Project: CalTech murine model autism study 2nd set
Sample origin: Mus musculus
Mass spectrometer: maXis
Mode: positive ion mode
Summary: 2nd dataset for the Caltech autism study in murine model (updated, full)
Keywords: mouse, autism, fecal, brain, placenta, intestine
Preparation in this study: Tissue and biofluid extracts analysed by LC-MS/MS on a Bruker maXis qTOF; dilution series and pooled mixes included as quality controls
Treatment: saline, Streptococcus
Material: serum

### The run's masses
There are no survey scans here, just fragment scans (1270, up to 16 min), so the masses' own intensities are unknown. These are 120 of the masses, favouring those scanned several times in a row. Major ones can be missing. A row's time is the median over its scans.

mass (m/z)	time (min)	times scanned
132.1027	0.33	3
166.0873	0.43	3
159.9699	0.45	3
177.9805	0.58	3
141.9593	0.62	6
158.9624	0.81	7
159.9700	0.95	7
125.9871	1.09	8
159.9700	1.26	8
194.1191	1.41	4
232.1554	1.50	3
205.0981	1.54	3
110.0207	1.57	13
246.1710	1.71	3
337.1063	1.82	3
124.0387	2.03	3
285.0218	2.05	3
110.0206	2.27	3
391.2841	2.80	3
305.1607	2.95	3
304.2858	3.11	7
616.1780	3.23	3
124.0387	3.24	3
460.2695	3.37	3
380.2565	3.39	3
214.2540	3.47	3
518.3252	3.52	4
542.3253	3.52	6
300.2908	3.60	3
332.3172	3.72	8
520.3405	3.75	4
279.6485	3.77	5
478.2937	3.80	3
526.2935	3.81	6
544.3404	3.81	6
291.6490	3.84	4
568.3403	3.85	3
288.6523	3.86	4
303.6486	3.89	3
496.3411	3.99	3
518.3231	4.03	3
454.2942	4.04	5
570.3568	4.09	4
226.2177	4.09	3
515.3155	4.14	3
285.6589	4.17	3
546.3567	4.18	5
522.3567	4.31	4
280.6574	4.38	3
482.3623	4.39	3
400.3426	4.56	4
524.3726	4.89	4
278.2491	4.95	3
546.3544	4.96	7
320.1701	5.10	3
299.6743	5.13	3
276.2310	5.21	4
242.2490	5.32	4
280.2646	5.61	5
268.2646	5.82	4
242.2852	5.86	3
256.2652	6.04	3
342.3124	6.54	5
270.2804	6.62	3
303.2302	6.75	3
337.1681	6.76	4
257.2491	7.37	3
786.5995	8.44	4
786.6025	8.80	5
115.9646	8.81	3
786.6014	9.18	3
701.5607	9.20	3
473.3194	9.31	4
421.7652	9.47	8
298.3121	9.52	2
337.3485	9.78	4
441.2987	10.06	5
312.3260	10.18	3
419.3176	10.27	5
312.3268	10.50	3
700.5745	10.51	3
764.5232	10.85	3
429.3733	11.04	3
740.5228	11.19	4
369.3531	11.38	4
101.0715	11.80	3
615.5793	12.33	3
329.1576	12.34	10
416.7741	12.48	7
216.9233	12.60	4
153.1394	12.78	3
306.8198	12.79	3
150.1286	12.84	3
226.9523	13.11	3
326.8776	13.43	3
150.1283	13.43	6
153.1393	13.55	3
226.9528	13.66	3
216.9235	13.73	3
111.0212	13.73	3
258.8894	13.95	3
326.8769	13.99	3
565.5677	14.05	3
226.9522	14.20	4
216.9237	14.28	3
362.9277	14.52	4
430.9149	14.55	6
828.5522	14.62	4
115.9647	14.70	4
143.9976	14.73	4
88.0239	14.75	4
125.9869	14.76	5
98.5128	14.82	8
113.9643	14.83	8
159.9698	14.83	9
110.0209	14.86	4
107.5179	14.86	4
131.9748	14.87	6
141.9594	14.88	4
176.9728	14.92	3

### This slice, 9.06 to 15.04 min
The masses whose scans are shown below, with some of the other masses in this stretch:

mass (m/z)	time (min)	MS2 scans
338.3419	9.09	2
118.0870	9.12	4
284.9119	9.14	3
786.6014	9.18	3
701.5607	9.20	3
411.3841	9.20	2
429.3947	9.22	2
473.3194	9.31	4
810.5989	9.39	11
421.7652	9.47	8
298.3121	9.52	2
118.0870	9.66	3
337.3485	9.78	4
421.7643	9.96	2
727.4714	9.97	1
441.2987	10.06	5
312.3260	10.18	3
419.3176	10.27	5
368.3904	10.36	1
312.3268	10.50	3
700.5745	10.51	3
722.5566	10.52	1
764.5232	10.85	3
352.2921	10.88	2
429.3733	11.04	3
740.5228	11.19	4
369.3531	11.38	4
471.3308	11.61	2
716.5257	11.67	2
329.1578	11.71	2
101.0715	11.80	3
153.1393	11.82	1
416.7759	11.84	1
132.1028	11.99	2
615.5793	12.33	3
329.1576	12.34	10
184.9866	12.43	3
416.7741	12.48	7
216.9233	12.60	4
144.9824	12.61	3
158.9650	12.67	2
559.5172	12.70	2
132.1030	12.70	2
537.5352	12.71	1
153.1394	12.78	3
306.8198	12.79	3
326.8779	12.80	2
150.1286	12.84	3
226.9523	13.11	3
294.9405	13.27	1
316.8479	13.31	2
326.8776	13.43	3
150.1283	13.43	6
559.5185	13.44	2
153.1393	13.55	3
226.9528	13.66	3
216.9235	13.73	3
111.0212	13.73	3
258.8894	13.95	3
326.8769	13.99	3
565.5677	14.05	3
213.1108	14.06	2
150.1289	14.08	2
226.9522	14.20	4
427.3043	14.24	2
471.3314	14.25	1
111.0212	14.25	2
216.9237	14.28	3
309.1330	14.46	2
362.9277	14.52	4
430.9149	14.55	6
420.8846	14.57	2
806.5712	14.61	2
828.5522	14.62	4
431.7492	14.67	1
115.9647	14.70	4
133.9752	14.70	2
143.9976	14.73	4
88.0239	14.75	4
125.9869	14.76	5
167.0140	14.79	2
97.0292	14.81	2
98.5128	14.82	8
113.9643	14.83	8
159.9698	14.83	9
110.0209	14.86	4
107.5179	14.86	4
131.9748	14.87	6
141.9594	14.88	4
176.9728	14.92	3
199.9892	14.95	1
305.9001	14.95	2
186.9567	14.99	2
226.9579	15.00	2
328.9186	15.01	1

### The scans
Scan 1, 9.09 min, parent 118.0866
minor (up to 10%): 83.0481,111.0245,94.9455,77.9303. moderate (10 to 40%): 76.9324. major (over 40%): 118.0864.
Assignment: Composition C5H12NO2+; not identified further.

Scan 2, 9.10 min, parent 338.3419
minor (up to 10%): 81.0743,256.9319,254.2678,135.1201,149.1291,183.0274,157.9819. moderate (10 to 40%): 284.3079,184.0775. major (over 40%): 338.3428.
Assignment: Ion formula probably C22H44NO+.

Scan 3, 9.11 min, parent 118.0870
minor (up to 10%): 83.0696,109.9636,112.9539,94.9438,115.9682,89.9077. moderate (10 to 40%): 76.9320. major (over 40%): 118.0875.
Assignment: Composition C5H12NO2+; not identified further. A better scan would help confirm this.

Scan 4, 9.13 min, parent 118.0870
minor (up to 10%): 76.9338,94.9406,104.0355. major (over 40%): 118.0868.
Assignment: Ion formula probably C5H12NO2+.

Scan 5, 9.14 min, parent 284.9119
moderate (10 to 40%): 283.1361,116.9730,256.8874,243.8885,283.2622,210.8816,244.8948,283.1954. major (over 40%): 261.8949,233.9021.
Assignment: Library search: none. No formula scored well.

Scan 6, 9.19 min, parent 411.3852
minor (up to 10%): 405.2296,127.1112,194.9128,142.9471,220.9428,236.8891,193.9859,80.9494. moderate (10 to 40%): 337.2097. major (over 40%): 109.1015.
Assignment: Ion formula probably C26H51O3+. Estimated probability 0.54.
Structure candidates for C26H50O3 [M+H]+, most likely first:
- 6-(oxiran-2-yl)hexyl octadecanoate, CCCCCCCCCCCCCCCCCC(=O)OCCCCCCC1CO1: 0.09
- 4-(oxolan-2-yl)butan-2-yl octadecanoate, CCCCCCCCCCCCCCCCCC(=O)OC(C)CCC1CCCO1: 0.05
- other: 0.86
Annotated peaks:
- 127.1112 C8H15O+
- 109.1015 C8H13+

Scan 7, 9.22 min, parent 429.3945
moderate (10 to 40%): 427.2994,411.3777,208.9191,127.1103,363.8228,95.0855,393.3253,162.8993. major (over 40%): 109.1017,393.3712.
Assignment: Ion formula probably C26H53O4+. Estimated probability 0.55.
Annotated peaks:
- 393.3712 C26H49O2+
- 109.1017 C8H13+
- 95.0855 C7H11+

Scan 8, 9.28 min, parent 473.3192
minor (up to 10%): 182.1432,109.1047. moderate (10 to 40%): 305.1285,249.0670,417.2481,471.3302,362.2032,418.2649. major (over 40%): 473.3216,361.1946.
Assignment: C29H46O3P+; most likely C29H45O3P as [M+H]+. No structure assigned. Estimated probability 0.88. Likely class: Benzene and substituted derivatives. A better scan would help confirm this.
Structure candidates for C29H45O3P [M+H]+, most likely first:
- CC(C)(C)c1ccc(OP(C)(=O)Oc2ccc(C(C)(C)C)cc2C(C)(C)C)c(C(C)(C)C)c1: 0.22
- bis(2,4-ditert-butylphenyl) methyl phosphite, COP(Oc1ccc(C(C)(C)C)cc1C(C)(C)C)Oc1ccc(C(C)(C)C)cc1C(C)(C)C: 0.12
- Cc1cc(C(C)(C)C)c(OP(O)Oc2ccc(C(C)(C)C)cc2C(C)(C)C)c(C(C)(C)C)c1: 0.10
- other: 0.56
Annotated peaks:
- 473.3216 C29H46O3P+ precursor
- 418.2649 C25H39O3P+•
- 362.2032 C21H31O3P+•
- 361.1946 C21H30O3P+
- 305.1285 C17H22O3P+
- 249.0670 C13H14O3P+

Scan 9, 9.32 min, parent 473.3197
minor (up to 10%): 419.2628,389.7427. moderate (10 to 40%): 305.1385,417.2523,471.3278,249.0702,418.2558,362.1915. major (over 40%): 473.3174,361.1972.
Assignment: Composition C29H46O3P+; not identified further. A better scan would help confirm this.

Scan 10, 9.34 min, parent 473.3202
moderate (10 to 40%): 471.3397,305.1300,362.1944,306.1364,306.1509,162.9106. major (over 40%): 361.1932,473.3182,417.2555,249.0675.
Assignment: C29H46O3P+; most likely C29H45O3P as [M+H]+. No structure assigned. Estimated probability 0.87. Likely class: Benzene and substituted derivatives. A better scan would help confirm this.
Structure candidates for C29H45O3P [M+H]+, most likely first:
- CC(C)(C)c1ccc(OP(C)(=O)Oc2ccc(C(C)(C)C)cc2C(C)(C)C)c(C(C)(C)C)c1: 0.20
- bis(2,4-ditert-butylphenyl) methyl phosphite, COP(Oc1ccc(C(C)(C)C)cc1C(C)(C)C)Oc1ccc(C(C)(C)C)cc1C(C)(C)C: 0.11
- Cc1cc(C(C)(C)C)c(OP(O)Oc2ccc(C(C)(C)C)cc2C(C)(C)C)c(C(C)(C)C)c1: 0.09
- other: 0.60
Annotated peaks:
- 473.3182 C29H46O3P+ precursor
- 417.2555 C25H38O3P+
- 361.1932 C21H30O3P+
- 306.1364 C17H23O3P+•
- 305.1300 C17H22O3P+
- 249.0675 C13H14O3P+

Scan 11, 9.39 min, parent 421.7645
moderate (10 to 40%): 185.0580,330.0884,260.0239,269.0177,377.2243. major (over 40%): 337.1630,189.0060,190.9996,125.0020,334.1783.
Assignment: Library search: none. No formula scored well.

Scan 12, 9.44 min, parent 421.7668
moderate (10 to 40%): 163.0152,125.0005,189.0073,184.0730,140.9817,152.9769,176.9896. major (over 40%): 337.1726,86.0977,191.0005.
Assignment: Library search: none. No formula scored well.

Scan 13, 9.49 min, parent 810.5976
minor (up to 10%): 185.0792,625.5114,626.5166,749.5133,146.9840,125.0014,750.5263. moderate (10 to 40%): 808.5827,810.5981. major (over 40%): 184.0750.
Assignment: C46H85NO8P+; most likely C46H84NO8P as [M+H]+. No structure assigned. Estimated probability 0.94. Likely class: Glycerophospholipids.
Annotated peaks:
- 810.5981 C46H85NO8P+ precursor
- 146.9840 C4H4O4P+

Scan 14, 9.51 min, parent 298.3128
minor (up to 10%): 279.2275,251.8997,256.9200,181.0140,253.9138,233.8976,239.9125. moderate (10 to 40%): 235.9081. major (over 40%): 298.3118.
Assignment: Ion formula probably C19H40NO+. A better scan would help confirm this.

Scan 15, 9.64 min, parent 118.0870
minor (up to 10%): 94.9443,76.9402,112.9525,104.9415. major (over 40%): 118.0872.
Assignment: Ion formula probably C5H12NO2+.

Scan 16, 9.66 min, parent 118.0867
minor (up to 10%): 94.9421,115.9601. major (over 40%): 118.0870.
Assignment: Composition C5H12NO2+; not identified further.

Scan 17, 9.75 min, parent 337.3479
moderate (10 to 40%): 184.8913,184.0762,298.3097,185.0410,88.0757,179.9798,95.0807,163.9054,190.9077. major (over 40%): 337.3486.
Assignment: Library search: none. No formula scored well.

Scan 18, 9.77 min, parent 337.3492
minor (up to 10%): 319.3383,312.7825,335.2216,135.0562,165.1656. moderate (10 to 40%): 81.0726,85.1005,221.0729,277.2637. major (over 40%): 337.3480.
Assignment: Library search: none. No formula scored well. Mass differences fit H2O to 319.3383.

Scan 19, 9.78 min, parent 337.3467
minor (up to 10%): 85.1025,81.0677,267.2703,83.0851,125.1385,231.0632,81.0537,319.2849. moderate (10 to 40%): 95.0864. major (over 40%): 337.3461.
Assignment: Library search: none. No formula scored well.

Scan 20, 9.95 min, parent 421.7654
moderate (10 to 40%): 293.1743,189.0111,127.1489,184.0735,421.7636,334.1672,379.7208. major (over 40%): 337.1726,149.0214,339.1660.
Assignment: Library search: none. No formula scored well. Mass differences fit C3H6 to 379.7208.

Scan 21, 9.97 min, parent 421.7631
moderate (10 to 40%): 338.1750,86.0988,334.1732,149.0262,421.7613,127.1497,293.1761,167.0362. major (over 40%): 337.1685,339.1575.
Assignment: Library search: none. No formula scored well.

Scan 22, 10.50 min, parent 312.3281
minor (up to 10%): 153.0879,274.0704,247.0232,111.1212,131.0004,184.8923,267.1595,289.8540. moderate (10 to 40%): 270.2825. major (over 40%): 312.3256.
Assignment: Ion formula probably C20H42NO+. A better scan would help confirm this.

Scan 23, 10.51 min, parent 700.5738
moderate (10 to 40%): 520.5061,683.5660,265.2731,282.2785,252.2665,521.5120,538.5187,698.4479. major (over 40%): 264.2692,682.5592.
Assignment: Level 3: HexCer 18:1;O2/16:0 | C40H77NO8 | [M+H]+.
Annotated peaks:
- 682.5592 C40H76NO7+
- 538.5187 C34H68NO3+
- 520.5061 C34H66NO2+
- 282.2785 C18H36NO+
- 264.2692 C18H34N+

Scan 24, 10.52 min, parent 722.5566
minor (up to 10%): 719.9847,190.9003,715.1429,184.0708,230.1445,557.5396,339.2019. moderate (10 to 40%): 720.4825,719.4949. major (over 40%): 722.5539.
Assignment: Comes out with scan 23, and the two masses fit one molecule, C40H77NO8, as [M+H]+ there and [M+Na]+ here. From this scan alone: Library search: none. No formula scored well.

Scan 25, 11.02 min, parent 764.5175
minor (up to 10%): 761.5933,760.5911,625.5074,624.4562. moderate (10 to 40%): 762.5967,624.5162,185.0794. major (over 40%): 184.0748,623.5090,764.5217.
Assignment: Ion formula probably C43H75NO8P+. A better scan would help confirm this. Estimated probability 0.83.
Annotated peaks:
- 764.5217 C43H75NO8P+ precursor
- 624.4562 C32H67NO8P+
- 623.5090 C41H67O4+

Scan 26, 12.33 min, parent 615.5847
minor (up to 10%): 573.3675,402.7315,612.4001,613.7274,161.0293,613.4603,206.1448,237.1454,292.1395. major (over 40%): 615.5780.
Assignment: Ion formula probably C38H76N2NaO2+. This ion alone may not settle the call.

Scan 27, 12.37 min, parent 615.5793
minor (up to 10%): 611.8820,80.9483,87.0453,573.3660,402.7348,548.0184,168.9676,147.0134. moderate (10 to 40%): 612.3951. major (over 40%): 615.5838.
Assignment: Composition C38H76N2NaO2+; not identified further. This ion alone may not settle the call.

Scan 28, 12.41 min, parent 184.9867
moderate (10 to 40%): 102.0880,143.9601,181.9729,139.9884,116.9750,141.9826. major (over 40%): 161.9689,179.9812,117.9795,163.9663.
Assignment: Likely inorganic or metal-containing ion. Estimated probability 0.80.

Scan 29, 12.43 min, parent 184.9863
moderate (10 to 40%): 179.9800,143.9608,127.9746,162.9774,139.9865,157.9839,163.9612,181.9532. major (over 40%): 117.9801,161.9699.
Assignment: Likely inorganic or metal-containing ion. Estimated probability 0.80.

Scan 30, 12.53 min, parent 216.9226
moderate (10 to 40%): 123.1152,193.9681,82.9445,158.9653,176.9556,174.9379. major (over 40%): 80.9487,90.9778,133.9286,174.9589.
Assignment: Likely inorganic or metal-containing ion. Estimated probability 0.80.

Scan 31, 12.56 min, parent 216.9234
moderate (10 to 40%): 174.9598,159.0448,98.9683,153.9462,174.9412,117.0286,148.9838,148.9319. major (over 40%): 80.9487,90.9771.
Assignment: Reads as salt cluster ion (C2O2ClF3Na3+). A better scan would help confirm this. Estimated probability 0.95.

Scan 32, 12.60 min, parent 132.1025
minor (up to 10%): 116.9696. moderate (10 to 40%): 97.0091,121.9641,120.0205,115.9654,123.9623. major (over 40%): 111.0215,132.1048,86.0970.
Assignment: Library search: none. No formula scored well. Mass differences fit CH2O2 to 86.0970.

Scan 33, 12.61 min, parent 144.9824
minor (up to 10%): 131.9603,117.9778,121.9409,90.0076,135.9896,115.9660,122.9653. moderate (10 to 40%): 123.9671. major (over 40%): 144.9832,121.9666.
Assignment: Likely inorganic or metal-containing ion. Estimated probability 0.80.

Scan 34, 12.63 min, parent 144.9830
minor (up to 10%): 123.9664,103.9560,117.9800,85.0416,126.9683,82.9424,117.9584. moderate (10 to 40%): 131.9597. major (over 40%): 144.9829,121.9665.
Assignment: Likely inorganic or metal-containing ion. Estimated probability 0.80.

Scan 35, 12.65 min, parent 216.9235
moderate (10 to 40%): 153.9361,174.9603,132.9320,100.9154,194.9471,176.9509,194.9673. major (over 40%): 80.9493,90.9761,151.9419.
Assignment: Likely inorganic or metal-containing ion. A better scan would help confirm this. Estimated probability 0.75.

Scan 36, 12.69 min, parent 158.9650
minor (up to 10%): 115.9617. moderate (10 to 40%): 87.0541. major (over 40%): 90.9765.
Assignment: Likely salt cluster ion. A better scan would help confirm this. Estimated probability 0.53.

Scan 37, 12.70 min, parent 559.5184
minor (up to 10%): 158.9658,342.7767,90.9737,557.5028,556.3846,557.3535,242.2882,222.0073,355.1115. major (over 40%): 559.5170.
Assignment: Composition C34H68N2NaO2+; not identified further. This ion alone may not settle the call.

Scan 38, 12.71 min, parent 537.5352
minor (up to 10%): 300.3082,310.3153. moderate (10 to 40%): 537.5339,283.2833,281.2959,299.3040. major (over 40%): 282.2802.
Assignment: Tentatively N-[2-(hexadecanoylamino)ethyl]hexadecanamide, CCCCCCCCCCCCCCCC(=O)NCCNC(=O)CCCCCCCCCCCCCCC or a related isomer (C34H68N2O2, [M+H]+). A better scan would help confirm this. Estimated probability 0.61.
Annotated peaks:
- 537.5339 C34H69N2O2+ precursor
- 299.3040 C18H39N2O+
- 282.2802 C18H36NO+
- 281.2959 C18H37N2+

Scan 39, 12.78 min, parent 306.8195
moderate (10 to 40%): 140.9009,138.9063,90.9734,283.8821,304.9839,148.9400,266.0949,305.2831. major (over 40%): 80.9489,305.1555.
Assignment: Likely inorganic or metal-containing ion. Estimated probability 0.80.

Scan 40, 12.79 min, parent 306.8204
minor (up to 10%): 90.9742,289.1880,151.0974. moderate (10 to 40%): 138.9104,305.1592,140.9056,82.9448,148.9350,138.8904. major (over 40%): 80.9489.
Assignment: Likely inorganic or metal-containing ion. A better scan would help confirm this. Estimated probability 0.78.

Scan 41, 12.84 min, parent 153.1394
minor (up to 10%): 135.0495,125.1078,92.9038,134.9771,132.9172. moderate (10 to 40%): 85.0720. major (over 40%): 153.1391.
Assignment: Ion formula probably C9H17N2+.

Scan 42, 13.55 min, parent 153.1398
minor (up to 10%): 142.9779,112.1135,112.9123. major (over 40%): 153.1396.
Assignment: Ion formula probably C9H17N2+. A better scan would help confirm this.

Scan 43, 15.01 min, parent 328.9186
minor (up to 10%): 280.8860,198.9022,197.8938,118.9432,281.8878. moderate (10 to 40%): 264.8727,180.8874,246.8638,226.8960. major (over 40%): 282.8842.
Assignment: Likely inorganic or metal-containing ion. Estimated probability 0.80.

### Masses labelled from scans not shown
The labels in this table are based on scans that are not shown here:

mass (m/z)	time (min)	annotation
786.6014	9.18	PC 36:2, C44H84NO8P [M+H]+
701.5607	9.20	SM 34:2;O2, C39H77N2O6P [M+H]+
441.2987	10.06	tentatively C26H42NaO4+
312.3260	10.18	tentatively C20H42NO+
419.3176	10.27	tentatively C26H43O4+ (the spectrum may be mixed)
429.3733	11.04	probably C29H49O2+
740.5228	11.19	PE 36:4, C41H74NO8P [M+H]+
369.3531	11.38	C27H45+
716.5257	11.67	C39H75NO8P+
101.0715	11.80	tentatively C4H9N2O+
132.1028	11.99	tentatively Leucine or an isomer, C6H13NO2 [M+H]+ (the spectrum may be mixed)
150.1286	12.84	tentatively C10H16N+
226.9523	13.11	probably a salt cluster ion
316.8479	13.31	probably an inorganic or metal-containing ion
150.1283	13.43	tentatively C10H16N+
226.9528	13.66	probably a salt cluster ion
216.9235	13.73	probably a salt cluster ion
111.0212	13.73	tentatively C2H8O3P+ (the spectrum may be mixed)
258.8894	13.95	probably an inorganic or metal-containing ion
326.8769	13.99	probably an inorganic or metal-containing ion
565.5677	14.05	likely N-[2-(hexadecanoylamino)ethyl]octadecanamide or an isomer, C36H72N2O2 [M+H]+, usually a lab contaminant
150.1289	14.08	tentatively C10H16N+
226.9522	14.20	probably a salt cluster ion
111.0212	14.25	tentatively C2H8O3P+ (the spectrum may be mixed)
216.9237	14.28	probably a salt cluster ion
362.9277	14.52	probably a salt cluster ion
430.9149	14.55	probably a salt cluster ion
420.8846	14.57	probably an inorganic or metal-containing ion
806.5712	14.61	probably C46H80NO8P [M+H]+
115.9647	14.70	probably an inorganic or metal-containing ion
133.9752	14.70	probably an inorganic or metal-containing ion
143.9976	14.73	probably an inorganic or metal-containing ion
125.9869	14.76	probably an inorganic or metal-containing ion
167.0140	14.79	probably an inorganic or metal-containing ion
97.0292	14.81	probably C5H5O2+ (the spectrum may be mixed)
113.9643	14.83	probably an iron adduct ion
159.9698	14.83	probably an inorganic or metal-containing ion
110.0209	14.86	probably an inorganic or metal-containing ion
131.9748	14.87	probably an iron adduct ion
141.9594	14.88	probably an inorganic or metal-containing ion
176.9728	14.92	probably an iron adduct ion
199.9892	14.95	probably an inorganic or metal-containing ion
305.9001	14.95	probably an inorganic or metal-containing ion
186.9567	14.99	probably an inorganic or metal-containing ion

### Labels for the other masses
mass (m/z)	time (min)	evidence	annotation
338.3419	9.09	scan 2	tentatively C22H44NO+
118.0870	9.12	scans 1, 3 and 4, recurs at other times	probably C5H12NO2+ (perhaps background, or a peak's tail)
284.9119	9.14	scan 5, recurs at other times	unknown (perhaps background, or a peak's tail)
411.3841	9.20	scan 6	tentatively C26H51O3+
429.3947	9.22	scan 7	tentatively C26H53O4+
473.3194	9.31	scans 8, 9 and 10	probably C29H45O3P [M+H]+
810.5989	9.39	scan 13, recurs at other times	probably C46H84NO8P [M+H]+ (perhaps background, or a peak's tail)
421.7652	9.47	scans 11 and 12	unknown
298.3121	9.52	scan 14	tentatively C19H40NO+
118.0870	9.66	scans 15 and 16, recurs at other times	tentatively C5H12NO2+ (perhaps background, or a peak's tail)
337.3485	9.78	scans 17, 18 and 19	unknown
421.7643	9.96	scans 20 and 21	unknown
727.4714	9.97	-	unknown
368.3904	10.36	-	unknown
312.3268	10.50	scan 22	tentatively C20H42NO+
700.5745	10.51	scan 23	HexCer 18:1;O2/16:0, C40H77NO8 [M+H]+
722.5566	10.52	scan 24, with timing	probably [M+Na]+ of the molecule that gives 700.5745 (HexCer 18:1;O2/16:0)
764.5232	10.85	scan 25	tentatively C43H75NO8P+
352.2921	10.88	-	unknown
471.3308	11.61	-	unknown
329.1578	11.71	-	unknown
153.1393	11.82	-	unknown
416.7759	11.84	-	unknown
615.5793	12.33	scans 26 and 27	tentatively C38H76N2NaO2+
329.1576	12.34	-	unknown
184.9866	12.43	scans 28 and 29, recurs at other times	probably an inorganic or metal-containing ion (perhaps background, or a peak's tail)
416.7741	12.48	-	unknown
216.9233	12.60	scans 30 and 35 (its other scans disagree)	probably an inorganic or metal-containing ion
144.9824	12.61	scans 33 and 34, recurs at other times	probably an inorganic or metal-containing ion (perhaps background, or a peak's tail)
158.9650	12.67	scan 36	probably a salt cluster ion
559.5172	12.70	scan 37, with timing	probably [M+Na]+ of the molecule that gives 537.5352 (tentatively N-[2-(hexadecanoylamino)ethyl]hexadecanamide or an isomer), usually a lab contaminant
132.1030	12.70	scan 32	unknown
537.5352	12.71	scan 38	tentatively N-[2-(hexadecanoylamino)ethyl]hexadecanamide or an isomer, C34H68N2O2 [M+H]+, usually a lab contaminant
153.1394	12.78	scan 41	tentatively C9H17N2+
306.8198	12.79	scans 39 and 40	probably an inorganic or metal-containing ion
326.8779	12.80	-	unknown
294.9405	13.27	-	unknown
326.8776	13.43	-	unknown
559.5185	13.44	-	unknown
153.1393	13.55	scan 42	tentatively C9H17N2+
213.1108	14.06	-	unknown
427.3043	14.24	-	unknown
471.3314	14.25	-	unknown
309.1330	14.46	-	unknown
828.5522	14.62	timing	probably [M+Na]+ of the molecule that gives 806.5712 (C46H80NO8P)
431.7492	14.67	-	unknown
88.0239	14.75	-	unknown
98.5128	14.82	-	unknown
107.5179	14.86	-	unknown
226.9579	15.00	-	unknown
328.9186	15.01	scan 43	probably an inorganic or metal-containing ion

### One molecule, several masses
- At 10.51 min, 2 masses probably come from one molecule, HexCer 18:1;O2/16:0 (C40H77NO8): 700.5745 [M+H]+ and 722.5566 [M+Na]+.
- At 12.71 min, 2 masses probably come from one molecule, tentatively N-[2-(hexadecanoylamino)ethyl]hexadecanamide or an isomer (C34H68N2O2), usually a lab contaminant: 537.5352 [M+H]+ and 559.5172 [M+Na]+.
- At 14.61 min, 2 masses probably come from one molecule, C46H80NO8P: 806.5712 [M+H]+ and 828.5522 [M+Na]+.